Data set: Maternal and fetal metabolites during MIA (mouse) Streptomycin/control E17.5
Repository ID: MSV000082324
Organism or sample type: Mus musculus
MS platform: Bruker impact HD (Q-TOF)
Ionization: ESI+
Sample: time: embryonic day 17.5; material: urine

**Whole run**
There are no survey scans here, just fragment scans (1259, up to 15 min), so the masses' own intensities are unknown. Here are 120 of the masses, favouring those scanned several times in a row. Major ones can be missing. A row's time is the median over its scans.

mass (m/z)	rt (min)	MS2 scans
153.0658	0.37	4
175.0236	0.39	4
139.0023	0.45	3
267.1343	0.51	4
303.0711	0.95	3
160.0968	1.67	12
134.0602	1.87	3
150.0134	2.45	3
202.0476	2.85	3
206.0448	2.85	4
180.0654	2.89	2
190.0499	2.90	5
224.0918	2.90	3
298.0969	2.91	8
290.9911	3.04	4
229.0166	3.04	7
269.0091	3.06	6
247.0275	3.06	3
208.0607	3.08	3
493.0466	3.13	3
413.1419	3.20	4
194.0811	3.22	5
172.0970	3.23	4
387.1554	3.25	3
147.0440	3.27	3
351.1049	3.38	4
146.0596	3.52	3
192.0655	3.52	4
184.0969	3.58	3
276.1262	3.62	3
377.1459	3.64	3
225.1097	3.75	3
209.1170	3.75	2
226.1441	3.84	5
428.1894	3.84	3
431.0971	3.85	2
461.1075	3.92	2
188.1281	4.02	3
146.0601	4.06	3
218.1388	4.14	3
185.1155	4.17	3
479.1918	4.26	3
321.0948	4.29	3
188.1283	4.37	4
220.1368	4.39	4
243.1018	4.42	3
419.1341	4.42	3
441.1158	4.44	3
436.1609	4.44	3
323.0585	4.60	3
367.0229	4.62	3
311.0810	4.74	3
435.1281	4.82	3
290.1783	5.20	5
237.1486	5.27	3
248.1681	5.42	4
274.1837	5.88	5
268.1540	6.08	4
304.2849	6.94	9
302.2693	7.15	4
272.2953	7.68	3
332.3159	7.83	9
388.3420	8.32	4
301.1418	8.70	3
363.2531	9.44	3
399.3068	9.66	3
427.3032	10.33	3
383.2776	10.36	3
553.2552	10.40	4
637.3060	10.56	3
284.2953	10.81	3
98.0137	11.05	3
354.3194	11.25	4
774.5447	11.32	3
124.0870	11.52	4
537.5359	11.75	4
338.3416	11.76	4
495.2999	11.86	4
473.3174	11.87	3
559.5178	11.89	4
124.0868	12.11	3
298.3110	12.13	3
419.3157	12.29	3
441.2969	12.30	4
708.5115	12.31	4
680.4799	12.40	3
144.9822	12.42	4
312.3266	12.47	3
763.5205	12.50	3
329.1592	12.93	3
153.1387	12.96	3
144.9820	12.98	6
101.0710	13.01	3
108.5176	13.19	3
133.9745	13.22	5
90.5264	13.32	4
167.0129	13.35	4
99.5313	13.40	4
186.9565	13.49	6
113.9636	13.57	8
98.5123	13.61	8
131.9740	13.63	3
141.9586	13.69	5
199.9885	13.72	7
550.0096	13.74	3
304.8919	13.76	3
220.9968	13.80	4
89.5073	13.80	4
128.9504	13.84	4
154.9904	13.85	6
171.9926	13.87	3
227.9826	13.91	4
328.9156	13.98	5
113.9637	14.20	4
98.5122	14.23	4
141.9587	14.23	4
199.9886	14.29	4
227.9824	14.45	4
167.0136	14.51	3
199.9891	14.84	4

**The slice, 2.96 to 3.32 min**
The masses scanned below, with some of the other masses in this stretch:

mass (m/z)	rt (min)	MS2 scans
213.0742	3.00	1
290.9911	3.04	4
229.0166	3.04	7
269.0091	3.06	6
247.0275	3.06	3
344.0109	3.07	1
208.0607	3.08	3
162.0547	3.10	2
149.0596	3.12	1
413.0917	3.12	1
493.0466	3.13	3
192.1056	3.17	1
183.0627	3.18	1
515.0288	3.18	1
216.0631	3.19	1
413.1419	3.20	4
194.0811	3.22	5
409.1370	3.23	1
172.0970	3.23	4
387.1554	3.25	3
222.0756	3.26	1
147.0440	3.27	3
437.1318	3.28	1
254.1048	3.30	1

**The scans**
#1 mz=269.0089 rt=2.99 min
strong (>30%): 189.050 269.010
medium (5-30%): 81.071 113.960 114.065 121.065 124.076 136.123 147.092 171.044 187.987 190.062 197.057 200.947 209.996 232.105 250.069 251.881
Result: Tentative composition C9H10NaO6S+. A better scan would help confirm this.

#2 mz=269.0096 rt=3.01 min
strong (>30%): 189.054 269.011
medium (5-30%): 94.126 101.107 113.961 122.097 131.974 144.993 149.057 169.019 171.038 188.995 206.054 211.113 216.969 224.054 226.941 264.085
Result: Tentative composition C9H10NaO6S+. A better scan would help confirm this. Much of the strong signal is not assigned to this ion.

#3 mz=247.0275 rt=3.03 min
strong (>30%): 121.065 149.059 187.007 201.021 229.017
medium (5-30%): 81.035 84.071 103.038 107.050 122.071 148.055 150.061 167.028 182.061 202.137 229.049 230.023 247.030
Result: Likely 3-(3-Hydroxyphenyl)propionic acid sulfate, O=C(O)CCc1cccc(OS(=O)(=O)O)c1 (C9H10O6S, [M+H]+).
Peak assignments: 247.030 C9H11O6S+ precursor; 229.017 C9H9O5S+; 201.021 C8H9O4S+; 187.007 C7H7O4S+ (piece *Cc1cccc(OS(=O)(=O)O)c1); 149.059 C9H9O2+ (piece *c1cccc(CCC(=O)O)c1); 121.065 C8H9O+; 107.050 C7H7O+; 103.038 C4H7O3+
Possible structures for C9H10O6S [M+H]+ (probability): 3-(3-Hydroxyphenyl)propionic acid sulfate, O=C(O)CCc1cccc(OS(=O)(=O)O)c1 0.71; none of these 0.29

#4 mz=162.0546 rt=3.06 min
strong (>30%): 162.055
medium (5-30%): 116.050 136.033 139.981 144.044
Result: The ion is C9H8NO2+. Possibly formed in the source.
Peak assignments: 162.055 C9H8NO2+ precursor; 144.044 C9H6NO+; 116.050 C8H6N+

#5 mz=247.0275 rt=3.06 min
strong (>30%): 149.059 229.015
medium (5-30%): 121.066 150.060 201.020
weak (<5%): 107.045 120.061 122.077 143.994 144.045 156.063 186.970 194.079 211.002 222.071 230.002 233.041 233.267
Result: Tentative composition C9H11O6S+. This ion alone may not settle the call.
Peak assignments: 229.015 C9H9O5S+; 149.059 C9H9O2+

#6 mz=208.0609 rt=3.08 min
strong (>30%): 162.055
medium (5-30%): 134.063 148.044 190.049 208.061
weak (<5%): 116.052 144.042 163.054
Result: Likely formula C10H9NO4 ([M+H]+, ion C10H10NO4+). A better scan would help confirm this.
Peak assignments: 208.061 C10H10NO4+ precursor; 190.049 C10H8NO3+; 162.055 C9H8NO2+

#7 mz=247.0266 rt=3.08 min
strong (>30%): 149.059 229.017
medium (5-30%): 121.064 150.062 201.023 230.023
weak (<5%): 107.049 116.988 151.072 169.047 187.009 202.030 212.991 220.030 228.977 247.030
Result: Likely 3-(3-Hydroxyphenyl)propionic acid sulfate, O=C(O)CCc1cccc(OS(=O)(=O)O)c1 (C9H10O6S, [M+H]+).
Peak assignments: 247.030 C9H11O6S+ precursor; 229.017 C9H9O5S+; 201.023 C8H9O4S+; 149.059 C9H9O2+ (piece *c1cccc(CCC(=O)O)c1); 121.064 C8H9O+
Possible structures for C9H10O6S [M+H]+ (probability): 3-(3-Hydroxyphenyl)propionic acid sulfate, O=C(O)CCc1cccc(OS(=O)(=O)O)c1 0.75; none of these 0.25

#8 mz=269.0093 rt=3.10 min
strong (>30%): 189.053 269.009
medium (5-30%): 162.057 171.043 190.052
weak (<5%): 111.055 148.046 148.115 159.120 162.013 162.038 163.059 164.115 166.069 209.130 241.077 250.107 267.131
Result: Appears at about the same time as scan 3, and together they fit one molecule, C9H10O6S, as [M+H]+ there and [M+Na]+ here. Likely 3-(3-Hydroxyphenyl)propionic acid sulfate, O=C(O)CCc1cccc(OS(=O)(=O)O)c1 (C9H10O6S, [M+Na]+). This ion alone may not settle the call.
Peak assignments: 269.009 C9H10NaO6S+ precursor; 189.053 C9H10NaO3+; 171.043 C9H8NaO2+

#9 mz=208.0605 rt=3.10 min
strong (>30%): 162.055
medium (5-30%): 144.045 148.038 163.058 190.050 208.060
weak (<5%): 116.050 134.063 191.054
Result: The ion is C10H10NO4+.
Peak assignments: 208.060 C10H10NO4+ precursor; 190.050 C10H8NO3+; 162.055 C9H8NO2+; 144.045 C9H6NO+

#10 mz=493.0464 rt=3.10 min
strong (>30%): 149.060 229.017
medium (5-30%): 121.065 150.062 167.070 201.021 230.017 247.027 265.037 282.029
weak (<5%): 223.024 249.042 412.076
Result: Elutes with scan 3, and the two masses fit one molecule, C9H10O6S, as [M+H]+ there and [2M+H]+ here. So this ion is probably C18H21O12S2+.
Peak assignments: 229.017 C9H9O5S+; 201.021 C8H9O4S+; 167.070 C9H11O3+; 149.060 C9H9O2+; 121.065 C8H9O+

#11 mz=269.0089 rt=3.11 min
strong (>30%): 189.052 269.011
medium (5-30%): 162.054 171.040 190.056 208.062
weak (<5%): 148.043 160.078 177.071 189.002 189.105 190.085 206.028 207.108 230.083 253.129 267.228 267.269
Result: Elutes with scan 3, and together they fit one molecule, C9H10O6S, as [M+H]+ there and [M+Na]+ here. Likely 3-(3-Hydroxyphenyl)propionic acid sulfate, O=C(O)CCc1cccc(OS(=O)(=O)O)c1 (C9H10O6S, [M+Na]+). This ion alone may not settle the call.
Peak assignments: 269.011 C9H10NaO6S+ precursor; 189.052 C9H10NaO3+

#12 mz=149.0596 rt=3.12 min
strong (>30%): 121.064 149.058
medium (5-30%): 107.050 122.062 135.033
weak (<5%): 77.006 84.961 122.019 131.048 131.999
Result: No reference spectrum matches. Formula candidates: C9H9O2+ 0.92. Assuming C9H9O2+: fragments: 121.064 C8H9O+, 107.050 C7H7O+. Mass differences fit CO to 121.064, C2H2O to 107.050.

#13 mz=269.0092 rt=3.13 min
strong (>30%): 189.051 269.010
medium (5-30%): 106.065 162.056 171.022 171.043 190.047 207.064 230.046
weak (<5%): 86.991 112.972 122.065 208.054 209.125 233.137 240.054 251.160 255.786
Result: Appears at about the same time as scan 3, and the two masses fit one molecule, C9H10O6S, as [M+H]+ there and [M+Na]+ here. Likely 3-(3-Hydroxyphenyl)propionic acid sulfate, O=C(O)CCc1cccc(OS(=O)(=O)O)c1 (C9H10O6S, [M+Na]+). This ion alone may not settle the call.
Peak assignments: 269.010 C9H10NaO6S+ precursor; 189.051 C9H10NaO3+; 171.043 C9H8NaO2+

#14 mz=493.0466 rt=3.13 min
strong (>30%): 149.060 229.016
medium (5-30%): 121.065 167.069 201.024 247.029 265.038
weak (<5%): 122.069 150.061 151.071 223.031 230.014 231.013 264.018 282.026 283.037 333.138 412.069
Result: Appears at about the same time as scan 3, and together they fit one molecule, C9H10O6S, as [M+H]+ there and [2M+H]+ here. That would make the ion C18H21O12S2+.
Peak assignments: 149.060 C9H9O2+; 121.065 C8H9O+

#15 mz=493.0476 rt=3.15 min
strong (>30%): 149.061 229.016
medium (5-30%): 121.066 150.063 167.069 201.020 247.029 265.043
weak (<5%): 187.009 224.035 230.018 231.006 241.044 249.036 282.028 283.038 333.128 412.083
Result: Comes out with scan 3, and together they fit one molecule, C9H10O6S, as [M+H]+ there and [2M+H]+ here. That would make the ion C18H21O12S2+.
Peak assignments: 149.061 C9H9O2+; 121.066 C8H9O+

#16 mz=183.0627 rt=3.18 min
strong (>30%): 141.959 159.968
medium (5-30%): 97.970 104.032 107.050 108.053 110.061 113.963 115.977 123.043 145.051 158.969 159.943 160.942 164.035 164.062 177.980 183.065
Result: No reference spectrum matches. Formula: undetermined.

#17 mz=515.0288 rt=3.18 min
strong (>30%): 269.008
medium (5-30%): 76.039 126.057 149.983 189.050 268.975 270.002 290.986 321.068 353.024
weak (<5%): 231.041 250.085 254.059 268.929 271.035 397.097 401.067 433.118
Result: Tentative composition C18H20NaO12S2+. This ion alone may not settle the call.
Peak assignments: 401.067 C14H18NaO12+; 290.986 C6H11O9S2+; 268.929 C2H5O11S2+

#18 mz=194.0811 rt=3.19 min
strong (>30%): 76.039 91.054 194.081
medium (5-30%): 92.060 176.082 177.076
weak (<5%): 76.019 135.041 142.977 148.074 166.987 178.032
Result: The ion is C10H12NO3+. Possibly formed in the source.
Peak assignments: 194.081 C10H12NO3+ precursor; 91.054 C7H7+; 76.039 C2H6NO2+

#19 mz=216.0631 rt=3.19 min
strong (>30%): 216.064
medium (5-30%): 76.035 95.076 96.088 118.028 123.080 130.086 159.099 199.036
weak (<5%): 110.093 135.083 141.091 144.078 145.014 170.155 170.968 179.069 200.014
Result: Tentative composition C10H11NNaO3+.

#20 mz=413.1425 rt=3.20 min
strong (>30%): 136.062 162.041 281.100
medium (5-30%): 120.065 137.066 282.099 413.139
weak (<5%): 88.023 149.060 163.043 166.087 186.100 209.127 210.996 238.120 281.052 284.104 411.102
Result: Likely N6-Threonylcarbamoyladenosine, CC(O)C(NC(=O)Nc1ncnc2c1ncn2C1OC(CO)C(O)C1O)C(=O)O or a close isomer (C15H20N6O8, [M+H]+).
Peak assignments: 413.139 C15H21N6O8+ precursor; 281.100 C10H13N6O4+; 281.052 C10H9N4O6+; 238.120 C11H16N3O3+; 120.065 C4H10NO3+
Possible structures for C15H20N6O8 [M+H]+ (probability): N6-Threonylcarbamoyladenosine, CC(O)C(NC(=O)Nc1ncnc2c1ncn2C1OC(CO)C(O)C1O)C(=O)O 0.36; none of these 0.64

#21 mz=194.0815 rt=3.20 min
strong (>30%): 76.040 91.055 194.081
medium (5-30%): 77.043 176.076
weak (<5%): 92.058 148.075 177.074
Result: C10H11NO3, seen as [M+H]+. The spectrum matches Phenylacetylglycine, O=C(O)CN=C(O)Cc1ccccc1 (MSI level 2).
Peak assignments: 194.081 C10H12NO3+ precursor; 91.055 C7H7+ benzyl/tropylium; 76.040 C2H6NO2+

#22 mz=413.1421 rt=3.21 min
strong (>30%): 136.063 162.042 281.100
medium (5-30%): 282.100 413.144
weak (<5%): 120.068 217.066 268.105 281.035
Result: Level 3: C15H20N6O8 | [M+H]+ | N6-Threonylcarbamoyladenosine or isomer | CC(O)C(NC(=O)Nc1ncnc2c1ncn2C1OC(CO)C(O)C1O)C(=O)O.
Peak assignments: 413.144 C15H21N6O8+ precursor; 281.100 C10H13N6O4+; 162.042 C6H4N5O+

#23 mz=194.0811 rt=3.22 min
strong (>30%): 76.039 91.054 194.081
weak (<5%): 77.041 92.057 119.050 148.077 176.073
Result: [M+H]+, C10H11NO3, O=C(O)CN=C(O)Cc1ccccc1, Phenylacetylglycine [level 2].
Peak assignments: 194.081 C10H12NO3+ precursor; 91.054 C7H7+ benzyl/tropylium; 76.039 C2H6NO2+

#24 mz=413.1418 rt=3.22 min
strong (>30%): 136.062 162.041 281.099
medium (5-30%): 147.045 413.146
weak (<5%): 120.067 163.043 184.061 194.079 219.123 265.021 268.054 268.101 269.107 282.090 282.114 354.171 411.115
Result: N6-Threonylcarbamoyladenosine, CC(O)C(NC(=O)Nc1ncnc2c1ncn2C1OC(CO)C(O)C1O)C(=O)O or a close isomer (C15H20N6O8, [M+H]+). Likely class: Purine nucleosides.
Peak assignments: 413.146 C15H21N6O8+ precursor; 147.045 C9H7O2+; 120.067 C4H10NO3+
Possible structures for C15H20N6O8 [M+H]+ (probability): N6-Threonylcarbamoyladenosine, CC(O)C(NC(=O)Nc1ncnc2c1ncn2C1OC(CO)C(O)C1O)C(=O)O 0.36; none of these 0.64

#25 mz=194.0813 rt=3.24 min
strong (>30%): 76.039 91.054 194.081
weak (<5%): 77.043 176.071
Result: Putatively Phenylacetylglycine (C10H11NO3, [M+H]+): O=C(O)CN=C(O)Cc1ccccc1 Regioisomers cannot be ruled out by MS2.
Peak assignments: 194.081 C10H12NO3+ precursor; 176.071 C10H10NO2+; 91.054 C7H7+ benzyl/tropylium; 76.039 C2H6NO2+

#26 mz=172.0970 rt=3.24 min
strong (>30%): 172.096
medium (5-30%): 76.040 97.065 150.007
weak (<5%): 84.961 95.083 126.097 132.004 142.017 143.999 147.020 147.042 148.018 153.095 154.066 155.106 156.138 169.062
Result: Likely formula C8H13NO3 ([M+H]+, ion C8H14NO3+).

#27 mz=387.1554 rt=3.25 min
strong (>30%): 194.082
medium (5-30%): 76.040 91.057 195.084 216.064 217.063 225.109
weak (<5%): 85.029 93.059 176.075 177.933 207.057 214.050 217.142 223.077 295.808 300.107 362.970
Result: Comes out with scan 21, and the two masses fit one molecule, C10H11NO3, as [M+H]+ there and [2M+H]+ here. The ion is then C20H23N2O6+.
Peak assignments: 194.082 C10H12NO3+; 76.040 C2H6NO2+

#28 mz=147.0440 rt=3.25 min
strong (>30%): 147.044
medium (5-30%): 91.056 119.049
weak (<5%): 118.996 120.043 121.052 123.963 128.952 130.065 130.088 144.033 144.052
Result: The ion is C9H7O2+.

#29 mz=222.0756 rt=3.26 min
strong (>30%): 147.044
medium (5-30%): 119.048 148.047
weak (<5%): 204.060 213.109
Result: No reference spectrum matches. Formula candidates: C11H12NO4+ 0.64. If right, neutral C11H11NO4, [M+H]+. Assuming C11H12NO4+: fragments: 147.044 C9H7O2+, 119.048 C8H7O+. Mass differences fit C2H5NO2 to 147.044.

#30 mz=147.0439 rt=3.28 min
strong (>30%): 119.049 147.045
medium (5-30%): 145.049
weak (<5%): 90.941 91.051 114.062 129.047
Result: The ion is C9H7O2+.
Peak assignments: 147.045 C9H7O2+ precursor; 119.049 C8H7O+

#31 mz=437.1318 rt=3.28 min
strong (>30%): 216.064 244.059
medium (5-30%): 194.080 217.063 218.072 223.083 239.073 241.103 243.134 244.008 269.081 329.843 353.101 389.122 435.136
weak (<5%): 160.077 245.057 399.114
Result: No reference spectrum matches. Formula candidates: C18H21N4O9+ 0.13.

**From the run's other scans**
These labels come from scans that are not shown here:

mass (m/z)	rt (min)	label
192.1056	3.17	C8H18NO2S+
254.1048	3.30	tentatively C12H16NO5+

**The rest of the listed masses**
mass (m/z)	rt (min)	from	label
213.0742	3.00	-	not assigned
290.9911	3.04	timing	probably [M+2Na-H]+ of the molecule that gives 247.0275 (likely 3-(3-Hydroxyphenyl)propionic acid sulfate)
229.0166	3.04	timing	probably [M+H-H2O]+ of the molecule that gives 247.0275 (likely 3-(3-Hydroxyphenyl)propionic acid sulfate)
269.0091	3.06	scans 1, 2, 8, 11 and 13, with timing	probably [M+Na]+ of the molecule that gives 247.0275 (likely 3-(3-Hydroxyphenyl)propionic acid sulfate)
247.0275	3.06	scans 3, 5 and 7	likely 3-(3-Hydroxyphenyl)propionic acid sulfate, C9H10O6S [M+H]+
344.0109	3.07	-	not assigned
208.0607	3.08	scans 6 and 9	probably C10H9NO4 [M+H]+
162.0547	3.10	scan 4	C9H8NO2+
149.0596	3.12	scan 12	not assigned
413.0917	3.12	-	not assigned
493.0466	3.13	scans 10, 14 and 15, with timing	probably [2M+H]+ of the molecule that gives 247.0275 (likely 3-(3-Hydroxyphenyl)propionic acid sulfate)
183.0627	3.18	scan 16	not assigned
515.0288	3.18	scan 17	tentatively C18H20NaO12S2+
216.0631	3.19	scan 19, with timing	probably [M+Na]+ of the molecule that gives 194.0811 (putatively Phenylacetylglycine)
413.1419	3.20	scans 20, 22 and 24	likely N6-Threonylcarbamoyladenosine or an isomer, C15H20N6O8 [M+H]+
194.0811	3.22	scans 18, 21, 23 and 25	putatively Phenylacetylglycine, C10H11NO3 [M+H]+
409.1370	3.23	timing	probably [2M+Na]+ of the molecule that gives 194.0811 (putatively Phenylacetylglycine)
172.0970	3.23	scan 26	probably C8H13NO3 [M+H]+
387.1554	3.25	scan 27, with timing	probably [2M+H]+ of the molecule that gives 194.0811 (putatively Phenylacetylglycine)
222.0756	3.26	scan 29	not assigned
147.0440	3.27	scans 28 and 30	probably C9H7O2+
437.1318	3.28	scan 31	not assigned

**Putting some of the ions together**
- At 3.06 min, 5 masses probably come from one molecule, likely 3-(3-Hydroxyphenyl)propionic acid sulfate (C9H10O6S): 247.0275 [M+H]+, 269.0091 [M+Na]+, 229.0166 [M+H-H2O]+, 290.9911 [M+2Na-H]+ and 493.0466 [2M+H]+.
- At 3.22 min, 4 masses probably come from one molecule, putatively Phenylacetylglycine (C10H11NO3): 194.0811 [M+H]+, 216.0631 [M+Na]+, 387.1554 [2M+H]+ and 409.1370 [2M+Na]+.